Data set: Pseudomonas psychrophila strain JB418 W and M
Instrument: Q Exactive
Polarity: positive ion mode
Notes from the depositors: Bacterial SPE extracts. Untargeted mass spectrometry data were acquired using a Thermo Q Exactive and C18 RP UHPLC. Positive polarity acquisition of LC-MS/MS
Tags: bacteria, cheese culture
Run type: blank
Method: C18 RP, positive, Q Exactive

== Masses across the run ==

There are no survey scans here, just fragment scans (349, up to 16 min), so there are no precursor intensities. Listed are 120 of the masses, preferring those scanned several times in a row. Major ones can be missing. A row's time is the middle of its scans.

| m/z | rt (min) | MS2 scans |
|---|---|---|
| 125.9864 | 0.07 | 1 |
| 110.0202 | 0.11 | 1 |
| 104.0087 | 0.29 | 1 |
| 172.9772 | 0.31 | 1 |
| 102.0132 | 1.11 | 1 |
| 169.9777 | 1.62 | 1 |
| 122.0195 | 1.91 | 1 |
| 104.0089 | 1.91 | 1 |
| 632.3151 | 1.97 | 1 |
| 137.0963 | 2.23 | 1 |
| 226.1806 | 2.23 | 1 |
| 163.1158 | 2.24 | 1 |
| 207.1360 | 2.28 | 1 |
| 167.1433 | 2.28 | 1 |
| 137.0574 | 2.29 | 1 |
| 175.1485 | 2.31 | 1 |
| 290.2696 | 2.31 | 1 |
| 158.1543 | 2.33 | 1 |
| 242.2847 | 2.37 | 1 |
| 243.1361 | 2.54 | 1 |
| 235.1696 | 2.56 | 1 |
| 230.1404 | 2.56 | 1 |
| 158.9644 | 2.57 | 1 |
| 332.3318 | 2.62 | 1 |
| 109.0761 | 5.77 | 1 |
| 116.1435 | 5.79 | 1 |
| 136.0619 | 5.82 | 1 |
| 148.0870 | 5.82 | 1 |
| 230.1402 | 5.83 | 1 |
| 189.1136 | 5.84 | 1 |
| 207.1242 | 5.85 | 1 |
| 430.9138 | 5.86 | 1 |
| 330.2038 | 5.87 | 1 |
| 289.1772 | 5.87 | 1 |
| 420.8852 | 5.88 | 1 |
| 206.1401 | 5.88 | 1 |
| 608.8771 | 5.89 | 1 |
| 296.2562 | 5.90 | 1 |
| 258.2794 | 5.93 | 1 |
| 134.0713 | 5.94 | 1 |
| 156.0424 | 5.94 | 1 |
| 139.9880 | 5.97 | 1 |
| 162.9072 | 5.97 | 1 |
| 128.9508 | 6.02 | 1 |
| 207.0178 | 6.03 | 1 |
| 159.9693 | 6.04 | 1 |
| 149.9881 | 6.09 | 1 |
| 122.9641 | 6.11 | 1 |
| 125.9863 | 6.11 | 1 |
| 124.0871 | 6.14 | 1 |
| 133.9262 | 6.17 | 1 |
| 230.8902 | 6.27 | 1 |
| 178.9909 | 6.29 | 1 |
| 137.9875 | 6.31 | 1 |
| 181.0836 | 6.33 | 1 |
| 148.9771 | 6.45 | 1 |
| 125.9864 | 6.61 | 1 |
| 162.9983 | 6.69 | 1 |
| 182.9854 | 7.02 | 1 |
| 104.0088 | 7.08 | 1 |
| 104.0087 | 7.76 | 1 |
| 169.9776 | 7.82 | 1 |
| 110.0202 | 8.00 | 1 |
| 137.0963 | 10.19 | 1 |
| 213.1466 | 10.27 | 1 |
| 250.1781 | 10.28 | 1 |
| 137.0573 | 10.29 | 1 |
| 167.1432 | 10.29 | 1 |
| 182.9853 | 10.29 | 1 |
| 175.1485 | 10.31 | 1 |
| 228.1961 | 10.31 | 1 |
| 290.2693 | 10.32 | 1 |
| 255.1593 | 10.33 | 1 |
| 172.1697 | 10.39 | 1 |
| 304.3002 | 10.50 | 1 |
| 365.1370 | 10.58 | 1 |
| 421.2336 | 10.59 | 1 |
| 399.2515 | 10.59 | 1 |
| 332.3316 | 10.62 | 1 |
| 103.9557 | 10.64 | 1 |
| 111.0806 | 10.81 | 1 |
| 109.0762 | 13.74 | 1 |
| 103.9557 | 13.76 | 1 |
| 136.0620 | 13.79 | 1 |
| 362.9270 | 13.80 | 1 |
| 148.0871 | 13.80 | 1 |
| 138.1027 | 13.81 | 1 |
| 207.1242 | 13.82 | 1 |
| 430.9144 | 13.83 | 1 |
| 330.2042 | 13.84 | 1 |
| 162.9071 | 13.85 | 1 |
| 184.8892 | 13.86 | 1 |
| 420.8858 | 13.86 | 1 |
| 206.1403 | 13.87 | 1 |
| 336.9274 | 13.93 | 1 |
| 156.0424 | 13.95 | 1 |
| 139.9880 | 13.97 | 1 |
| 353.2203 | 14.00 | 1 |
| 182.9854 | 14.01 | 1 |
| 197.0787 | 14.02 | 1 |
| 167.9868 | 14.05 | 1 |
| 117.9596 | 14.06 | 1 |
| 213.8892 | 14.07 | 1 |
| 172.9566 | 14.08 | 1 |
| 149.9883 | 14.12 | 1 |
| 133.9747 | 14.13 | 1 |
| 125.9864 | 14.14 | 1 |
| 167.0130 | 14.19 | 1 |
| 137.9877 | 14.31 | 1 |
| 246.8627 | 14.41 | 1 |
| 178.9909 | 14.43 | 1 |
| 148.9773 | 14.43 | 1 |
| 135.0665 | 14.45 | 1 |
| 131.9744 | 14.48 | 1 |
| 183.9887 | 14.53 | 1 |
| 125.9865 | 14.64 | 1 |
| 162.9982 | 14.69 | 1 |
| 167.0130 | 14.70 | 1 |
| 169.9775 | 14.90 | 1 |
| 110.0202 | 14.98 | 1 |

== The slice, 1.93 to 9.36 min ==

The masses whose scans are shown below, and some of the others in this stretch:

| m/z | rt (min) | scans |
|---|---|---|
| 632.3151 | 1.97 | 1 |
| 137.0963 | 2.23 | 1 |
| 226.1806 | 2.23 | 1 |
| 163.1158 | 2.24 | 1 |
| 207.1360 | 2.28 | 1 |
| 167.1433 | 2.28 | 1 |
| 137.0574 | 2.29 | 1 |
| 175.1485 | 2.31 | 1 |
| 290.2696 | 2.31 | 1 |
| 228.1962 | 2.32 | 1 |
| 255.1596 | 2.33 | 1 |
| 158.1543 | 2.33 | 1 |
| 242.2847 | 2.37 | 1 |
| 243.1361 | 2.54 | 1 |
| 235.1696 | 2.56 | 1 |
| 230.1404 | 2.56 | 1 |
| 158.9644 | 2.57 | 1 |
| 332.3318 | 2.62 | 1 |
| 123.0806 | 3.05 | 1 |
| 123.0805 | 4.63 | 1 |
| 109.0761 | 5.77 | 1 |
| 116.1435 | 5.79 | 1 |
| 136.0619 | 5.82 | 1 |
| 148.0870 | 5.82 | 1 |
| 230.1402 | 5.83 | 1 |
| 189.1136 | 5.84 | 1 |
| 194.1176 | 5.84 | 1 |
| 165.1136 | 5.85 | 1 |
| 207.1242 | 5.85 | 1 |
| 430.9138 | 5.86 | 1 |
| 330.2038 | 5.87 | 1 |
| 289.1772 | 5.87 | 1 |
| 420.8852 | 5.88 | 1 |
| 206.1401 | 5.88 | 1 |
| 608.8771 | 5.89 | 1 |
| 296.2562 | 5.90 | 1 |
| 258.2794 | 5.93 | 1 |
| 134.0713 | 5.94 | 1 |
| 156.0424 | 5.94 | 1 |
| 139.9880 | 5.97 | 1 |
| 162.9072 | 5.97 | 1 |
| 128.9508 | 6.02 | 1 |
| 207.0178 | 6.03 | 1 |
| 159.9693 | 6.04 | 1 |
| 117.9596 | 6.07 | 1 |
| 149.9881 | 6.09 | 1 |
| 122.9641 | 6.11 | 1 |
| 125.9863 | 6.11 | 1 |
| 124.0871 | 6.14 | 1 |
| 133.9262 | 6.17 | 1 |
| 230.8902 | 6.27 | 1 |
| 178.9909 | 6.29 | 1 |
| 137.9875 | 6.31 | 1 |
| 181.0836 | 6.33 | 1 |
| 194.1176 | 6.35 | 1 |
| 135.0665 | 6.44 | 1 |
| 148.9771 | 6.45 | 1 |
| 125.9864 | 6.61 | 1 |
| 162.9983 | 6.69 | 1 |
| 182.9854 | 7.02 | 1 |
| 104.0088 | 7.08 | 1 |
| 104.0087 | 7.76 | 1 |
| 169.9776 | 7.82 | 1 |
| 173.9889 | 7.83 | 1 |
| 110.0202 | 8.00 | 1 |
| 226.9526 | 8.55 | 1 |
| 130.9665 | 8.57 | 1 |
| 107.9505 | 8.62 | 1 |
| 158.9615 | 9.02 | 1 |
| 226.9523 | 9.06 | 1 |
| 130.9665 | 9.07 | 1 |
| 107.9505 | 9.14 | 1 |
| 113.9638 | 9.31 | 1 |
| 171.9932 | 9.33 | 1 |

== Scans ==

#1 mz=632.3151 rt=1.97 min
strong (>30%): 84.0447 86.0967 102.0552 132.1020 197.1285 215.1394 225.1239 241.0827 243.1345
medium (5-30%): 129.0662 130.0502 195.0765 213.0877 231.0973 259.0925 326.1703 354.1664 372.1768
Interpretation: Likely formula C27H45N5O12 ([M+H]+, ion C27H46N5O12+).
Assigned peaks:
372.1768: C16H26N3O7+
354.1664: C16H24N3O6+
326.1703: C15H24N3O5+
259.0925: C10H15N2O6+
243.1345: C11H19N2O4+
241.0827: C10H13N2O5+
231.0973: C9H15N2O5+
225.1239: C11H17N2O3+
215.1394: C10H19N2O3+
213.0877: C9H13N2O4+
197.1285: C10H17N2O2+
195.0765: C9H11N2O3+
132.1020: C6H14NO2+
130.0502: C5H8NO3+
129.0662: C5H9N2O2+
102.0552: C4H8NO2+
86.0967: C5H12N+
84.0447: C4H6NO+

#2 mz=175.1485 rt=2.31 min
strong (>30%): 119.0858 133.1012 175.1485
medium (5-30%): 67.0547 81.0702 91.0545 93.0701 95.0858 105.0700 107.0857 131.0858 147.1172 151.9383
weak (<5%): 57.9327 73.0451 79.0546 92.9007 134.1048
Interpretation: Composition C13H19+; not identified further. May be an in-source fragment.
Assigned peaks:
175.1485: precursor
147.1172: C11H15+ loss of C2H4
133.1012: C10H13+ loss of C3H6
131.0858: C10H11+ loss of C3H8
119.0858: C9H11+ loss of C4H8
107.0857: C8H11+ loss of C5H8
105.0700: C8H9+ loss of C5H10
95.0858: C7H11+ loss of C6H8
93.0701: C7H9+ loss of C6H10
91.0545: C7H7+ loss of C6H12
81.0702: C6H9+ loss of C7H10
79.0546: C6H7+ loss of C7H12
67.0547: C5H7+

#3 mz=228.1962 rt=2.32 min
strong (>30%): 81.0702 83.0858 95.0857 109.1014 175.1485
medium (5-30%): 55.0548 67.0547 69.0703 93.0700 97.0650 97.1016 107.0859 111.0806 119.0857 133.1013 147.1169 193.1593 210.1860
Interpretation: Composition C13H26NO2+; not identified further. Likely class: Fatty Acyls.
Assigned peaks:
210.1860: C13H24NO+ loss of H2O
193.1593: C13H21O+ loss of H2O + NH3
175.1485: C13H19+ loss of 2 H2O + NH3
147.1169: C11H15+
133.1013: C10H13+
119.0857: C9H11+
111.0806: C7H11O+
109.1014: C8H13+
107.0859: C8H11+
97.1016: C7H13+
97.0650: C6H9O+
95.0857: C7H11+
93.0700: C7H9+
83.0858: C6H11+
81.0702: C6H9+
69.0703: C5H9+
67.0547: C5H7+
55.0548: C4H7+

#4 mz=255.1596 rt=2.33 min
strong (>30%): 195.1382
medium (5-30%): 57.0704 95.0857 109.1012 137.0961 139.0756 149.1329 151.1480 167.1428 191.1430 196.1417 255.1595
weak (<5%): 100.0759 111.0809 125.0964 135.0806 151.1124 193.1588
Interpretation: Likely formula C14H22O4 ([M+H]+, ion C14H23O4+).
Assigned peaks:
255.1595: precursor
195.1382: C12H19O2+ loss of C2H4O2
193.1588: C13H21O+ loss of CH2O3
191.1430: C13H19O+ loss of CH2O2 + H2O
167.1428: C11H19O+ loss of C3H4O3
151.1480: C11H19+
149.1329: C11H17+
139.0756: C8H11O2+
137.0961: C9H13O+
135.0806: C9H11O+
125.0964: C8H13O+
109.1012: C8H13+
95.0857: C7H11+
57.0704: C4H9+

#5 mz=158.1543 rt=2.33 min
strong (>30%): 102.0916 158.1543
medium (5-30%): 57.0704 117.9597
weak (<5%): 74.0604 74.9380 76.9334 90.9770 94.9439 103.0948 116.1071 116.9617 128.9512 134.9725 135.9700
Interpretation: Likely formula C9H19NO ([M+H]+, ion C9H20NO+).
Assigned peaks:
158.1543: precursor
102.0916: C5H12NO+ loss of C4H8
57.0704: C4H9+

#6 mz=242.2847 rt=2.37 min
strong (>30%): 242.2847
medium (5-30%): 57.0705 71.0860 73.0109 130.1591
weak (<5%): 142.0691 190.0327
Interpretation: Composition C16H36N+; not identified further. Likely class: Organonitrogen compounds.
Assigned peaks:
242.2847: precursor
130.1591: C8H20N+
71.0860: C5H11+
57.0705: C4H9+

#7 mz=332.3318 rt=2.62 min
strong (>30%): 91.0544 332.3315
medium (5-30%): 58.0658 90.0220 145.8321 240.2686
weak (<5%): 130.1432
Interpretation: [M]+ of C23H42N: Benzyl-dimethyl-tetradecylammonium, CCCCCCCCCCCCCC[N+](C)(C)Cc1ccccc1, or an isomer much like it. Likely class: Benzene and substituted derivatives.
Chance of each structure for C23H42N [M]+:
0.47 Benzyl-dimethyl-tetradecylammonium, CCCCCCCCCCCCCC[N+](C)(C)Cc1ccccc1
0.53 something else
Assigned peaks:
332.3315: precursor
240.2686: C16H34N+ loss of C7H8
91.0544: C7H7+
58.0658: C3H8N+

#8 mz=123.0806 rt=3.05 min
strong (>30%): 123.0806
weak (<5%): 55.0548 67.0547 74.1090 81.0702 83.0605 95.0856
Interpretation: Likely formula C8H10O ([M+H]+, ion C8H11O+).
Chance of each structure for C8H10O [M+H]+:
0.17 2-Phenylethanol, OCCc1ccccc1
0.06 4-Ethylphenol, CCc1ccc(O)cc1
0.05 2,6-Xylenol, Cc1cccc(C)c1O
0.04 2-Methylbenzyl alcohol, Cc1ccccc1CO
0.03 3,4-Xylenol, Cc1ccc(O)cc1C
0.65 something else
Assigned peaks:
123.0806: precursor
95.0856: C7H11+ loss of CO
81.0702: C6H9+ loss of C2H2O
67.0547: C5H7+ loss of C3H4O
55.0548: C4H7+ loss of C4H4O

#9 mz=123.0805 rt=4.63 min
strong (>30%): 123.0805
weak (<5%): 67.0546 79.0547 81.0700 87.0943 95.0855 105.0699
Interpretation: Composition C8H11O+; not identified further.
Assigned peaks:
123.0805: precursor
105.0699: C8H9+ loss of H2O
95.0855: C7H11+ loss of CO
81.0700: C6H9+ loss of C2H2O
79.0547: C6H7+ loss of C2H4O
67.0546: C5H7+ loss of C3H4O

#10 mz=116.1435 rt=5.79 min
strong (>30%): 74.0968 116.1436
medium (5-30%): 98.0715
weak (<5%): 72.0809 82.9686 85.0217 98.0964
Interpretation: Likely formula C7H17N ([M+H]+, ion C7H18N+). Likely class: Organonitrogen compounds.
Chance of each structure for C7H17N [M+H]+:
0.10 N,N-diethylpropan-2-amine, CCN(CC)C(C)C
0.06 CCCN(CC)CC
0.84 something else
Assigned peaks:
116.1436: precursor
74.0968: C4H12N+ loss of C3H6
72.0809: C4H10N+ loss of C3H8

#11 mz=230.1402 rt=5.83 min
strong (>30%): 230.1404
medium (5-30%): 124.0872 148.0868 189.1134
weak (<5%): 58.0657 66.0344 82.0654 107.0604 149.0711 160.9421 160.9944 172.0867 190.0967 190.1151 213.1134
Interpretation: Composition C12H16N5+; not identified further. Likely class: Diazines.
Assigned peaks:
230.1404: precursor
213.1134: C12H13N4+ loss of NH3
189.1134: C10H13N4+ loss of C2H3N
172.0867: C10H10N3+ loss of C2H6N2
148.0868: C8H10N3+ loss of C4H6N2
124.0872: C6H10N3+
107.0604: C6H7N2+
82.0654: C5H8N+
66.0344: C4H4N+
58.0657: C3H8N+

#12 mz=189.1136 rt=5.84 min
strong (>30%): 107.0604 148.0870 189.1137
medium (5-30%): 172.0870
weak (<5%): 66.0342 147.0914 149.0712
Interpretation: Composition C10H13N4+; not identified further. May be an in-source fragment.
Assigned peaks:
189.1137: precursor
172.0870: C10H10N3+ loss of NH3
148.0870: C8H10N3+ loss of C2H3N
107.0604: C6H7N2+ loss of C4H6N2
66.0342: C4H4N+

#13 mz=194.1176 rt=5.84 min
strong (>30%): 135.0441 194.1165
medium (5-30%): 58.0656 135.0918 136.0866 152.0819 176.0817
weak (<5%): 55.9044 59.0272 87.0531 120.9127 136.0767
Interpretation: Likely formula C11H15NO2 ([M+H]+, ion C11H16NO2+).
Chance of each structure for C11H15NO2 [M+H]+:
0.11 1,3-Benzodioxolylbutanamine, CCC(N)Cc1ccc2c(c1)OCO2
0.05 CNC(C)Cc1cccc(C(=O)O)c1 (in silico)
0.84 something else
Assigned peaks:
194.1165: precursor
136.0767: C8H10NO+ loss of C3H6O
135.0441: C8H7O2+ loss of C3H9N
58.0656: C3H8N+

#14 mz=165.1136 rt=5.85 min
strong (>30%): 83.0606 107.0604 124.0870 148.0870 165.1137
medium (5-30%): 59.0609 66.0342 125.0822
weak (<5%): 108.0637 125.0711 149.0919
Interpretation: Composition C8H13N4+; not identified further.
Assigned peaks:
165.1137: precursor
148.0870: C8H10N3+ loss of NH3
125.0822: C5H9N4+ loss of C3H4
124.0870: C6H10N3+ loss of C2H3N
107.0604: C6H7N2+ loss of C2H6N2
83.0606: C4H7N2+ loss of C4H6N2
66.0342: C4H4N+ loss of C4H9N3
59.0609: C2H7N2+

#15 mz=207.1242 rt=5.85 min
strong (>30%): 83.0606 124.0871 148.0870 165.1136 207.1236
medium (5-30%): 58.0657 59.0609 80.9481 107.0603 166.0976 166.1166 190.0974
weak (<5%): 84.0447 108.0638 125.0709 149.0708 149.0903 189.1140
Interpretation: Composition C10H15N4O+; not identified further.
Assigned peaks:
207.1236: precursor
190.0974: C10H12N3O+ loss of NH3
189.1140: C10H13N4+ loss of H2O
166.0976: C8H12N3O+ loss of C2H3N
165.1136: C8H13N4+ loss of C2H2O
148.0870: C8H10N3+ loss of C2H5NO
125.0709: C6H9N2O+ loss of C4H6N2
124.0871: C6H10N3+ loss of C4H5NO
107.0603: C6H7N2+
84.0447: C4H6NO+
83.0606: C4H7N2+
59.0609: C2H7N2+
58.0657: C3H8N+

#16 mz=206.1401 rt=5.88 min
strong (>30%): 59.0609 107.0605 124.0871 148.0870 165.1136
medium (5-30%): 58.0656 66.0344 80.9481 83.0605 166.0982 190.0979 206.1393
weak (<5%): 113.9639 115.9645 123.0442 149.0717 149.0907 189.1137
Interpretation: Composition C10H16N5+; not identified further.
Assigned peaks:
206.1393: precursor
189.1137: C10H13N4+ loss of NH3
165.1136: C8H13N4+ loss of C2H3N
148.0870: C8H10N3+ loss of C2H6N2
124.0871: C6H10N3+ loss of C4H6N2
107.0605: C6H7N2+ loss of C4H9N3
83.0605: C4H7N2+
66.0344: C4H4N+
59.0609: C2H7N2+
58.0656: C3H8N+

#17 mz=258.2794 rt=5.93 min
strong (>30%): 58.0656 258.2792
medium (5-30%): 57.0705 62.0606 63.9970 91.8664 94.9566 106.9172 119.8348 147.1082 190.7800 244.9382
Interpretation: Composition C16H36NO+; not identified further.
Assigned peaks:
258.2792: precursor
62.0606: C2H8NO+
58.0656: C3H8N+
57.0705: C4H9+

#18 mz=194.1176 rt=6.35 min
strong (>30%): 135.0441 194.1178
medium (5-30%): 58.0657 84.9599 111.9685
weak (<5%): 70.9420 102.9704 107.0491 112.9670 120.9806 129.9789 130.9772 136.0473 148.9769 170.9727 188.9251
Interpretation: Composition C11H16NO2+; not identified further.
Chance of each structure for C11H16NO2 [M]+:
0.32 (4-carboxyphenyl)methyl-trimethylazanium, C[N+](C)(C)Cc1ccc(C(=O)O)cc1
0.05 (3-carboxyphenyl)methyl-trimethylazanium, C[N+](C)(C)Cc1cccc(C(=O)O)c1
0.63 something else
Assigned peaks:
194.1178: precursor
135.0441: C8H7O2+ loss of C3H9N
107.0491: C7H7O+ loss of C4H9NO
58.0657: C3H8N+

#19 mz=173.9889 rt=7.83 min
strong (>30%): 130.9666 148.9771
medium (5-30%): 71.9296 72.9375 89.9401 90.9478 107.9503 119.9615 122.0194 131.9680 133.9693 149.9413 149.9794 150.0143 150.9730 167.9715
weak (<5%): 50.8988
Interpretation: Reads as inorganic or metal-containing ion.

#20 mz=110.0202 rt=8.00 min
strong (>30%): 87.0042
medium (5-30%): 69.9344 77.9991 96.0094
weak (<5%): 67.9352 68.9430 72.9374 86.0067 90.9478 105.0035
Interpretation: Reads as inorganic or metal-containing ion.

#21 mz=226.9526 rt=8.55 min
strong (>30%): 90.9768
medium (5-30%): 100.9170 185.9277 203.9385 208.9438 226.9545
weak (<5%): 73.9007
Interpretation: Reads as salt cluster ion.

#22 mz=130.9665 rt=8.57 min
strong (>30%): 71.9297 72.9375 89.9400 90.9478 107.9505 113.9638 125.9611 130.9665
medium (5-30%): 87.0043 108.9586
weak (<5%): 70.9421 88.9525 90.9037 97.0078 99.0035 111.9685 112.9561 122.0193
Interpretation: Reads as inorganic or metal-containing ion.

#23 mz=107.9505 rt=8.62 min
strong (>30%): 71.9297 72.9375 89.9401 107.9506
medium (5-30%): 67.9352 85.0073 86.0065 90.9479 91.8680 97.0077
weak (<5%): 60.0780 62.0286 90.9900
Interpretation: Reads as inorganic or metal-containing ion.

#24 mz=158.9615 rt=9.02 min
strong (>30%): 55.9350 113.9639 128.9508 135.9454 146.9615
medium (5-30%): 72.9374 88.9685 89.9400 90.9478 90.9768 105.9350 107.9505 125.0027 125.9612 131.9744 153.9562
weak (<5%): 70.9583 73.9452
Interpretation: Reads as salt cluster ion.

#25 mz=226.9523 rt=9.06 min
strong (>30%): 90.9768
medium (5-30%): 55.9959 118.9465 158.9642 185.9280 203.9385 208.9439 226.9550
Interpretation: Reads as salt cluster ion.

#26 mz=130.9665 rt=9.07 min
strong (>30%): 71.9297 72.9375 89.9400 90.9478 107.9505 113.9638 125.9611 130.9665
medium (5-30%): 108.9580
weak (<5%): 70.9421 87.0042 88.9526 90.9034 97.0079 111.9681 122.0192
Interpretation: Reads as inorganic or metal-containing ion.

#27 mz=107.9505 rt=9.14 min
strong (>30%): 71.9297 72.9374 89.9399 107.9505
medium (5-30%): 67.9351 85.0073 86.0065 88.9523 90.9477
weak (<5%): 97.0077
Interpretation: Reads as inorganic or metal-containing ion.

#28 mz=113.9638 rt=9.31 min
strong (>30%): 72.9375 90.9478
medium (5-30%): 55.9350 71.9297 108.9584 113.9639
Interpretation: Reads as inorganic or metal-containing ion.

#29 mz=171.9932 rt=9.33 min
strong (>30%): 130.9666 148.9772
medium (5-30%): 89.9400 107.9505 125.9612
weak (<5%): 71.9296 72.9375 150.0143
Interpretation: Reads as inorganic or metal-containing ion.

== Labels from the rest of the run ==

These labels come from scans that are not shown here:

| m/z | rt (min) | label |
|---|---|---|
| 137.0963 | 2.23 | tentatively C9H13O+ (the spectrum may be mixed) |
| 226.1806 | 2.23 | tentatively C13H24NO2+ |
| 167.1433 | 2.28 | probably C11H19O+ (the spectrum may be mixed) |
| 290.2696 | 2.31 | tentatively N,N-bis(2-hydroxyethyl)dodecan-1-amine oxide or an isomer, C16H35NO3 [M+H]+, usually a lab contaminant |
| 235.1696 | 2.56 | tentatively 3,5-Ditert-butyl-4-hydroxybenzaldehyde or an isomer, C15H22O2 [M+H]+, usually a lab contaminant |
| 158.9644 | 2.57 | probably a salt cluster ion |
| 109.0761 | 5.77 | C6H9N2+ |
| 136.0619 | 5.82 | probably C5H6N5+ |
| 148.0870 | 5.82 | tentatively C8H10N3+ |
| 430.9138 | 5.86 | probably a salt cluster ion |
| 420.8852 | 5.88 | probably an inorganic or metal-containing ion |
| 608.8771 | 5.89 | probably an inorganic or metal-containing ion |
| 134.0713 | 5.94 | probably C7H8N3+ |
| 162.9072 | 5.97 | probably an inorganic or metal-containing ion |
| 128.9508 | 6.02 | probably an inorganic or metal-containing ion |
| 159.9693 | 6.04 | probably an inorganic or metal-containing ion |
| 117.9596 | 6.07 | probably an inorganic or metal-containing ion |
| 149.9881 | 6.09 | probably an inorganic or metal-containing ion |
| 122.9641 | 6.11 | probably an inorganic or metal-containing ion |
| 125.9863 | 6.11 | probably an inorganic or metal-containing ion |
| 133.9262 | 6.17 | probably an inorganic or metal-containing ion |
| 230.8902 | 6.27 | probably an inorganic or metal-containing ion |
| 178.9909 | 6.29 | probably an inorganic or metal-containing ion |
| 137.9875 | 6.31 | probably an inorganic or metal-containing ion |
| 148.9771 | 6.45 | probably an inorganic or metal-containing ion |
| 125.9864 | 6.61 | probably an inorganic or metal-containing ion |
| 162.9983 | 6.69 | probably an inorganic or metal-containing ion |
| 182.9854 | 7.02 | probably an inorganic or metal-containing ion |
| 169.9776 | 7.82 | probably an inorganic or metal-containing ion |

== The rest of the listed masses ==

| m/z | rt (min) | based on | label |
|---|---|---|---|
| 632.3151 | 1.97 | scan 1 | probably C27H45N5O12 [M+H]+ |
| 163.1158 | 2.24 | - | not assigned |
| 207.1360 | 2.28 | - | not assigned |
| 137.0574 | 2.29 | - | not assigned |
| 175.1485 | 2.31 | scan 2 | C13H19+ |
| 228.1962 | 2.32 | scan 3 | C13H26NO2+ |
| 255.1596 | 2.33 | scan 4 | probably C14H22O4 [M+H]+ |
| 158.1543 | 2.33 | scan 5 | probably C9H19NO [M+H]+ |
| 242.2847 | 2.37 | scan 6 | C16H36N+ |
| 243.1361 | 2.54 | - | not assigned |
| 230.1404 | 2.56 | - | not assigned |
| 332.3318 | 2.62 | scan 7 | Benzyl-dimethyl-tetradecylammonium or an isomer, C23H42N [M]+, usually a lab contaminant |
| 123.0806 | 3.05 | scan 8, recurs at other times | probably C8H10O [M+H]+ (perhaps background, or a peak's tail) |
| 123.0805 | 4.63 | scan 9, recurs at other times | C8H11O+ (perhaps background, or a peak's tail) |
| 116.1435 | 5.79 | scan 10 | probably C7H17N [M+H]+ |
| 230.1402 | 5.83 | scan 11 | C12H16N5+ |
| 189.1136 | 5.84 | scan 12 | C10H13N4+ |
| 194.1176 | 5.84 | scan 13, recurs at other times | probably C11H15NO2 [M+H]+ (perhaps background, or a peak's tail) |
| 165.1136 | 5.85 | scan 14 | C8H13N4+ |
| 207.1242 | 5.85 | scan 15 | C10H15N4O+ |
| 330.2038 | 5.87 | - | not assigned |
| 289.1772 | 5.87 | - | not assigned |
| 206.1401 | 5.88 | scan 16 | C10H16N5+ |
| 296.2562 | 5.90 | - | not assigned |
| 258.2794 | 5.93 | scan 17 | C16H36NO+ |
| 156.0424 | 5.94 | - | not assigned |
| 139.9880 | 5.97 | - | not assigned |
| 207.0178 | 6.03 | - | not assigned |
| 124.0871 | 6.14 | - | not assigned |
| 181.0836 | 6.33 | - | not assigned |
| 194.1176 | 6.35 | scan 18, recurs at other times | C11H16NO2+ (perhaps background, or a peak's tail) |
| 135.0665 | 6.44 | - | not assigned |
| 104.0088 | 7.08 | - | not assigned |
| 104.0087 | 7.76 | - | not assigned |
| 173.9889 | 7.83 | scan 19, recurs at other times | probably an inorganic or metal-containing ion (perhaps background, or a peak's tail) |
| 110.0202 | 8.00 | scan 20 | probably an inorganic or metal-containing ion |
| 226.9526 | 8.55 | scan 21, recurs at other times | probably a salt cluster ion (perhaps background, or a peak's tail) |
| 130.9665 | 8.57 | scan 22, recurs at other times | probably an inorganic or metal-containing ion (perhaps background, or a peak's tail) |
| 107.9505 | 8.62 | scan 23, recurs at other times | probably an inorganic or metal-containing ion (perhaps background, or a peak's tail) |
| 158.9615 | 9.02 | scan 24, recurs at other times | probably a salt cluster ion (perhaps background, or a peak's tail) |
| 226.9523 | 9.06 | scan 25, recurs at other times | probably a salt cluster ion (perhaps background, or a peak's tail) |
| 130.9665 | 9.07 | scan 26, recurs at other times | probably an inorganic or metal-containing ion (perhaps background, or a peak's tail) |
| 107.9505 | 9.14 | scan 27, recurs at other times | probably an inorganic or metal-containing ion (perhaps background, or a peak's tail) |
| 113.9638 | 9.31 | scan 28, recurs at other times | probably an inorganic or metal-containing ion (perhaps background, or a peak's tail) |
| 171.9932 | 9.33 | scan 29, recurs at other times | probably an inorganic or metal-containing ion (perhaps background, or a peak's tail) |